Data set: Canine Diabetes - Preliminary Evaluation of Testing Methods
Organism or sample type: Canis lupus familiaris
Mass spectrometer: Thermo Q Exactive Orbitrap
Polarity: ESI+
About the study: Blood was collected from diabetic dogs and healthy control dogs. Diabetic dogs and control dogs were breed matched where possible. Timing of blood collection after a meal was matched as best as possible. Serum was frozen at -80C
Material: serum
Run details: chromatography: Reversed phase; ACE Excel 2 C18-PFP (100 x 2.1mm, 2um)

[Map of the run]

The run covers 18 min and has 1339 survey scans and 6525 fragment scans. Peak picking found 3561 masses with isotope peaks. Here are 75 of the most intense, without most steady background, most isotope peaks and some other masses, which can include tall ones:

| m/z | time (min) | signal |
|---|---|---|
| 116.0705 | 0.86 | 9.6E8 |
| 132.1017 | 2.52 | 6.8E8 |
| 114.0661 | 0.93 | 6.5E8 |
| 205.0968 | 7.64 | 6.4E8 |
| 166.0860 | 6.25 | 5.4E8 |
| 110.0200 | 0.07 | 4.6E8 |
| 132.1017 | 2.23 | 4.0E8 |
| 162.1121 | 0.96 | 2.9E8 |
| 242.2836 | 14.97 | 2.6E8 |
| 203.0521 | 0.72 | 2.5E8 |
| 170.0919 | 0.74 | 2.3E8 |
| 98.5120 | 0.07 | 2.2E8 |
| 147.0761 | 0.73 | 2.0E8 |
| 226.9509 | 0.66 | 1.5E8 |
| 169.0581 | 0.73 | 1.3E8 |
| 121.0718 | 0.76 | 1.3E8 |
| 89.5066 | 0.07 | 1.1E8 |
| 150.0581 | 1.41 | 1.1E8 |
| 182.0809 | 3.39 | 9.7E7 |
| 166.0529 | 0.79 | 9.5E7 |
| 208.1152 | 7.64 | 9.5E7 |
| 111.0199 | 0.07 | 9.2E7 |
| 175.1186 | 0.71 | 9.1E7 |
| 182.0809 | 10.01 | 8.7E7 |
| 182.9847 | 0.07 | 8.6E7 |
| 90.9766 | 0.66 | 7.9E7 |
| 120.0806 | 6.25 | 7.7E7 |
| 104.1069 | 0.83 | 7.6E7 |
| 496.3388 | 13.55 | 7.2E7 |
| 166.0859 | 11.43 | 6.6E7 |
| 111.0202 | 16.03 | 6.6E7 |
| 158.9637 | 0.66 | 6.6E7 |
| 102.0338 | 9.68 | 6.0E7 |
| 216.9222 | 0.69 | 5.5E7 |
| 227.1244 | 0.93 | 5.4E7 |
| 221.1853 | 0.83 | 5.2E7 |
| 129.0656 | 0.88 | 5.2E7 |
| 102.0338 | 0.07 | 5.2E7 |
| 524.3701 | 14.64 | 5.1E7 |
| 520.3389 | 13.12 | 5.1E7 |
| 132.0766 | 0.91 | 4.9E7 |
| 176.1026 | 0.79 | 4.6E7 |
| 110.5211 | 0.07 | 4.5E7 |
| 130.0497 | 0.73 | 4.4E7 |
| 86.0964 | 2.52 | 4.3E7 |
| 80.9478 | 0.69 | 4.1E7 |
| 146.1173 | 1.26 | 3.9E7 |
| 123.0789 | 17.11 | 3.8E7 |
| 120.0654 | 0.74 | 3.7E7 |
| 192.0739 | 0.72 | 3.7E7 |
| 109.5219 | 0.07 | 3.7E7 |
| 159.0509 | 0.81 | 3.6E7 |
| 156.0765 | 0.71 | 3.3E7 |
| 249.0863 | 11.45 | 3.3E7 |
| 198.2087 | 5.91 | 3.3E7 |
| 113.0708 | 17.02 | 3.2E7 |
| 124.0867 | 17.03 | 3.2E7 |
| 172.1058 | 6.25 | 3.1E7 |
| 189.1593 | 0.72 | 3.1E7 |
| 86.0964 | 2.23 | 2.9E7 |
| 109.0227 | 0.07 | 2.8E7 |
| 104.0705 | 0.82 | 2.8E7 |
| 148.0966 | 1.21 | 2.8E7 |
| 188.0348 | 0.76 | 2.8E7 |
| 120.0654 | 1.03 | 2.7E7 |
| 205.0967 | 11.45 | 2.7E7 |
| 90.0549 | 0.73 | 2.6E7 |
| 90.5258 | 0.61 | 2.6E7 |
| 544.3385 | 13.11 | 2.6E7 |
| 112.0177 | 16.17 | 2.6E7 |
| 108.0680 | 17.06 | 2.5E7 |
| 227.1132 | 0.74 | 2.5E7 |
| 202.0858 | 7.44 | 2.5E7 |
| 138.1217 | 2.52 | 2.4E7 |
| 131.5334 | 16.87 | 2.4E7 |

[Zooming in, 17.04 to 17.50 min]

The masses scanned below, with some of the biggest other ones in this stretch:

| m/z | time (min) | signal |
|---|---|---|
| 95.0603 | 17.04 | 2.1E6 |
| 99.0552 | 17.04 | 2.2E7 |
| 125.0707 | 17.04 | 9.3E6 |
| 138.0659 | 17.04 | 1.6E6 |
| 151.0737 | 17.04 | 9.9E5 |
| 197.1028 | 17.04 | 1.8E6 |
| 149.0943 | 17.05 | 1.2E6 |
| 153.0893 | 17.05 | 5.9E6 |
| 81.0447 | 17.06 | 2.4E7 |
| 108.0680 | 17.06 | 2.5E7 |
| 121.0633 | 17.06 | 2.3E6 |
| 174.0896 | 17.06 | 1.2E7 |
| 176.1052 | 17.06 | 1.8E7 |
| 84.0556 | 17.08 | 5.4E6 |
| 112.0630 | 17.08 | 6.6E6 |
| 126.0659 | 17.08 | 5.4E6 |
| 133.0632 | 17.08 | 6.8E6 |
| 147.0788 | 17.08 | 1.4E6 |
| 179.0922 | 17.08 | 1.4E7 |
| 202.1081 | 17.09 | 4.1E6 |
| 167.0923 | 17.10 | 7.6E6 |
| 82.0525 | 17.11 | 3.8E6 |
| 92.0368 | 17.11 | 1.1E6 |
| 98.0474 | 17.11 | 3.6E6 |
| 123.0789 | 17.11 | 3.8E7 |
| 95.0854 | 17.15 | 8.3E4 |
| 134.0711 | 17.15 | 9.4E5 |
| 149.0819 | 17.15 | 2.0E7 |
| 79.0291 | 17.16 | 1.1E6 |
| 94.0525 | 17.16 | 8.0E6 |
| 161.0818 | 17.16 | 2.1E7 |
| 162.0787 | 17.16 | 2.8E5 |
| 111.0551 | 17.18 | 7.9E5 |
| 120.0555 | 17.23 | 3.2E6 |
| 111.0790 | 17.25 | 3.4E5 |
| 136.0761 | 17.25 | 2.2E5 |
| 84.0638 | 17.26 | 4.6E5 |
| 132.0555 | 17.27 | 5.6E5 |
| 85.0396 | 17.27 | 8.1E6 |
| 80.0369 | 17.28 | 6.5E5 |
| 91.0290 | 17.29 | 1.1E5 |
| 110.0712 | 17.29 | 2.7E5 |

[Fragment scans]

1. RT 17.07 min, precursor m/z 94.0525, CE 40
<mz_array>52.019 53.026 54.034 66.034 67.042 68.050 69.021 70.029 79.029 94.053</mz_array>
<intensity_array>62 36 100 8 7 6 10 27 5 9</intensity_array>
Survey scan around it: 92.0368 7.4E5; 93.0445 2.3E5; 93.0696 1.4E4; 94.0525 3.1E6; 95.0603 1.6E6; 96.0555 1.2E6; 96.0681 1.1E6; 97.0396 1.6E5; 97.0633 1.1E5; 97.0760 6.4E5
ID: Unassigned.

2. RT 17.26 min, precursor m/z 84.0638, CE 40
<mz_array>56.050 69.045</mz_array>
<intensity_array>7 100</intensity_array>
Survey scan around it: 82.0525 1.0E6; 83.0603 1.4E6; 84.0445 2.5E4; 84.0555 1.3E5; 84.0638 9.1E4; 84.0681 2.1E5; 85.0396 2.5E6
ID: C4H7N2+; most likely C4H6N2 as [M+H]+. No structure assigned. The selected precursor is its M+1 isotope peak. Estimated probability 0.85. The spectrum may be mixed.

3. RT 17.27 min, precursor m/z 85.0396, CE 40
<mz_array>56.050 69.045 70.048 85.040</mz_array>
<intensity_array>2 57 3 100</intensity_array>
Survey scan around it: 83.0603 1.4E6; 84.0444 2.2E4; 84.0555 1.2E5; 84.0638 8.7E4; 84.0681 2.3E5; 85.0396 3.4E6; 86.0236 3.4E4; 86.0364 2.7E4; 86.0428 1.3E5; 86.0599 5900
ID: Best ion formula, uncertain: C3H5N2O+.

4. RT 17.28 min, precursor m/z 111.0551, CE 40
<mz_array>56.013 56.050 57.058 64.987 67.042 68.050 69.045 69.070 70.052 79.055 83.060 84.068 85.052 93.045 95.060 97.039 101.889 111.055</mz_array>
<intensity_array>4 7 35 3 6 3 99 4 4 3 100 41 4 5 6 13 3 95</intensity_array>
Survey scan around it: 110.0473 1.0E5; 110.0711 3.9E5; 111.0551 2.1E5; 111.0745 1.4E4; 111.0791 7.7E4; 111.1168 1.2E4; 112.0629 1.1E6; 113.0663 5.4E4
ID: Ion formula C5H7N2O+; adduct and structure open. Estimated probability 1.00.
Possible structures (probability):
- 1-methylpyrimidin-1-ium-5-ol, C[n+]1cncc(O)c1 as [M]+, p=0.08
- 4-methyl-1H-pyrazin-4-ium-2-one, C[n+]1ccnc([O-])c1 as [M]+, p=0.05
- not listed, p=0.87

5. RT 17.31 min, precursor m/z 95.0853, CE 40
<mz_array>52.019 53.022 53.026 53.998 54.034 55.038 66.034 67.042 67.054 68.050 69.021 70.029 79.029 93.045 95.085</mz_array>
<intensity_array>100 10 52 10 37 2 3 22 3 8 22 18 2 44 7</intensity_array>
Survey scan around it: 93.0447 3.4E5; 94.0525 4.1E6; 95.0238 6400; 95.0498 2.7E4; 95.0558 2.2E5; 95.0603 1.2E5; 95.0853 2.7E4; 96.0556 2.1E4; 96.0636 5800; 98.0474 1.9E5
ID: Best ion formula, uncertain: C7H11+. The call may need more than this one scan. Some main peaks are unassigned, so the spectrum may be mixed. The spectrum may be mixed.

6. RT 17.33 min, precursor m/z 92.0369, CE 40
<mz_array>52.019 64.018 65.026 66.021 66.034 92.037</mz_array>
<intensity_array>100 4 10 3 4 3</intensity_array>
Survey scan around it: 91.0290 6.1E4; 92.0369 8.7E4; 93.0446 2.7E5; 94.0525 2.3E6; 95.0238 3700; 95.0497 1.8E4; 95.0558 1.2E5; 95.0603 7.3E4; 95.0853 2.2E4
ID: Precursor loses HCN to 65.026.

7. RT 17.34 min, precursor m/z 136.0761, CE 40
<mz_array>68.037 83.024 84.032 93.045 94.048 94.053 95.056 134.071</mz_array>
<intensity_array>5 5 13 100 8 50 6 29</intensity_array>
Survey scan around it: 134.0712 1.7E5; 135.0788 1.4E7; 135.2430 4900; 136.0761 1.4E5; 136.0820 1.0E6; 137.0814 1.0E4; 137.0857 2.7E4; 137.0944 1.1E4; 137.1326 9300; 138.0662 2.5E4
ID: Unassigned. The spectrum may be mixed.

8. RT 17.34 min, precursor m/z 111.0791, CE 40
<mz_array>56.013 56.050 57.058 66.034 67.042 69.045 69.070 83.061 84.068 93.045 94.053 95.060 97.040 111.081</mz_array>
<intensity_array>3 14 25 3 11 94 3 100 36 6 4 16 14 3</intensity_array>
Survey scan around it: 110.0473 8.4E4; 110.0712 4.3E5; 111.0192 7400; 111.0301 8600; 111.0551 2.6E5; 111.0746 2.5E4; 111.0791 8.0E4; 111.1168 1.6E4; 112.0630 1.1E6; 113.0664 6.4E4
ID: Precursor loses HCN to 84.068. The spectrum may be mixed.

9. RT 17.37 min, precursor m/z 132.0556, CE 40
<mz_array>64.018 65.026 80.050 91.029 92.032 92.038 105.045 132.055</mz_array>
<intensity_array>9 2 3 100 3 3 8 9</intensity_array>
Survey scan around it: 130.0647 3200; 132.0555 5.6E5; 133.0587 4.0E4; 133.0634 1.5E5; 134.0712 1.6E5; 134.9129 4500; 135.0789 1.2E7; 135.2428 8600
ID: Ion formula C7H6N3+; adduct and structure open. Estimated probability 1.00.

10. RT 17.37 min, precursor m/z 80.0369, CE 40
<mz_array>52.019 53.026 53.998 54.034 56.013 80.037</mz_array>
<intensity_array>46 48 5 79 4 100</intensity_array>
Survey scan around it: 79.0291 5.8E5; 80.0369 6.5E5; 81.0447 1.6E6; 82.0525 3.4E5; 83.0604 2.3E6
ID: Precursor loses HCN to 53.026.

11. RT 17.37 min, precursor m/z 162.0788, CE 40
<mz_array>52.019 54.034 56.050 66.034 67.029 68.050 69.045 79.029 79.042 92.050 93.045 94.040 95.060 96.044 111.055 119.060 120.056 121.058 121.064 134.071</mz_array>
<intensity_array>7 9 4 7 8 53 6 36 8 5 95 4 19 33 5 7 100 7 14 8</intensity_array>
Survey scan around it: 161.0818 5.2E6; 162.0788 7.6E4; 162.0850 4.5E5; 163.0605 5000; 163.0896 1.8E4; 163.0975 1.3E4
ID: No annotation. The spectrum may be mixed.

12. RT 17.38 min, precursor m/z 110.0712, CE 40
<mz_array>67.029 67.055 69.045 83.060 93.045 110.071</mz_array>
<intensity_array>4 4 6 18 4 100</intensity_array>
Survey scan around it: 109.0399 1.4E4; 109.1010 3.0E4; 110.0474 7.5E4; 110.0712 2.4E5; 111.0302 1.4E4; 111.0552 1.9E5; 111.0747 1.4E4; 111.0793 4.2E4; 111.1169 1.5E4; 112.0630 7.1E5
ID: Ion formula C5H8N3+; adduct and structure open. Estimated probability 1.00.

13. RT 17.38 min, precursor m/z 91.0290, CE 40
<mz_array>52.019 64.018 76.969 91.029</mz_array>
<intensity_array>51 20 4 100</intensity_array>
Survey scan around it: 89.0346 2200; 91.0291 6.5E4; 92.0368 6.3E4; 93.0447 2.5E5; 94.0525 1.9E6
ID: Precursor loses HCN to 64.018. Best ion formula, uncertain: C5H3N2+. Estimated probability 0.68.

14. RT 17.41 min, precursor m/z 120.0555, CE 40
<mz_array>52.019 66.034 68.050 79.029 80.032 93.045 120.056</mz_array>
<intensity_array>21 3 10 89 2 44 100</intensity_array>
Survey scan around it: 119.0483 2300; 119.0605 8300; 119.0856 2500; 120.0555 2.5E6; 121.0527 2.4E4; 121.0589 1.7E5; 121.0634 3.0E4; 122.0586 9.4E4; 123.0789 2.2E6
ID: Ion formula C6H6N3+; adduct and structure open. Estimated probability 1.00.

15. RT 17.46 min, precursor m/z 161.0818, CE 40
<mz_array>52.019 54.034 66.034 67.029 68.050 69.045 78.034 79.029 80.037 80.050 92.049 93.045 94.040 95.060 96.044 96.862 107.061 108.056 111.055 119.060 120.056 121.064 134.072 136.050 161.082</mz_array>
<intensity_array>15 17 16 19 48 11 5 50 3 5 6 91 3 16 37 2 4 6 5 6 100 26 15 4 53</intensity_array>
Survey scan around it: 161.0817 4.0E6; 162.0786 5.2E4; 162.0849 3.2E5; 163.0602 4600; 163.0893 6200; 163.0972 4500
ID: Ion formula C8H9N4+; adduct and structure open. Estimated probability 1.00.

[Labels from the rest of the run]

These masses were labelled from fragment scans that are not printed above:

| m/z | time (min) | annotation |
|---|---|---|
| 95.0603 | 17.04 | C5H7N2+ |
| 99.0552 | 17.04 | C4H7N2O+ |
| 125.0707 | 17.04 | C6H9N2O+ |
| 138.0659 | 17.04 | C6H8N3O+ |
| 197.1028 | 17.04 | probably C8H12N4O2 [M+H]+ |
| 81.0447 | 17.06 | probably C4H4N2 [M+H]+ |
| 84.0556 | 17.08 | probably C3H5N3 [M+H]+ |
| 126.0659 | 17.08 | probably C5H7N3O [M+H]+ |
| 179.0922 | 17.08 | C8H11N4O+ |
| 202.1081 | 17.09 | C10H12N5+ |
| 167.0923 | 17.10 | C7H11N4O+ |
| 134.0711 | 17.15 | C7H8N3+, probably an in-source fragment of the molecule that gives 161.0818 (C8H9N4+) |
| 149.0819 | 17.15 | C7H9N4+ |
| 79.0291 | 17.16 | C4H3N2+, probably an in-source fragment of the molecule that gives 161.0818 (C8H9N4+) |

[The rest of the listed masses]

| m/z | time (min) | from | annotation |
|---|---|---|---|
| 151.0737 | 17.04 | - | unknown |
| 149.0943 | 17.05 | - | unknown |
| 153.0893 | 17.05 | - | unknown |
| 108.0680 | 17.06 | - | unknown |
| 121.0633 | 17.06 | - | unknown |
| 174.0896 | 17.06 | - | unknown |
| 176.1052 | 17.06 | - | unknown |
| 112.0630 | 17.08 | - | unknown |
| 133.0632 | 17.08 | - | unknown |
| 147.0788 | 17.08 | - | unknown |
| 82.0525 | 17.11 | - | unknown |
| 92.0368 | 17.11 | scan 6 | unknown |
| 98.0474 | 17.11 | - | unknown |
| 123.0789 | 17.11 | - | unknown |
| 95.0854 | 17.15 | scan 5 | tentatively C7H11+ (the spectrum may be mixed) |
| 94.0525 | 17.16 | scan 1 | unknown |
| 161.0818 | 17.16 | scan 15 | C8H9N4+ |
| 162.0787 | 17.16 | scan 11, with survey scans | probably an isotope peak of 161.0818 |
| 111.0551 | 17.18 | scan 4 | C5H7N2O+ |
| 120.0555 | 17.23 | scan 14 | C6H6N3+ |
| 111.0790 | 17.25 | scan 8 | unknown |
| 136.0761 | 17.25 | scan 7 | unknown |
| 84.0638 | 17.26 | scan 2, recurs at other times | perhaps an isotope peak of C4H7N2+ (perhaps background, or a peak's tail) |
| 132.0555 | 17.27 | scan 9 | C7H6N3+ |
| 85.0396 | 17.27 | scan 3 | tentatively C3H5N2O+ |
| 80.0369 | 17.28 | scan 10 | unknown |
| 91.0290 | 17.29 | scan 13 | tentatively C5H3N2+ |
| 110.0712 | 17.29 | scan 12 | C5H8N3+ |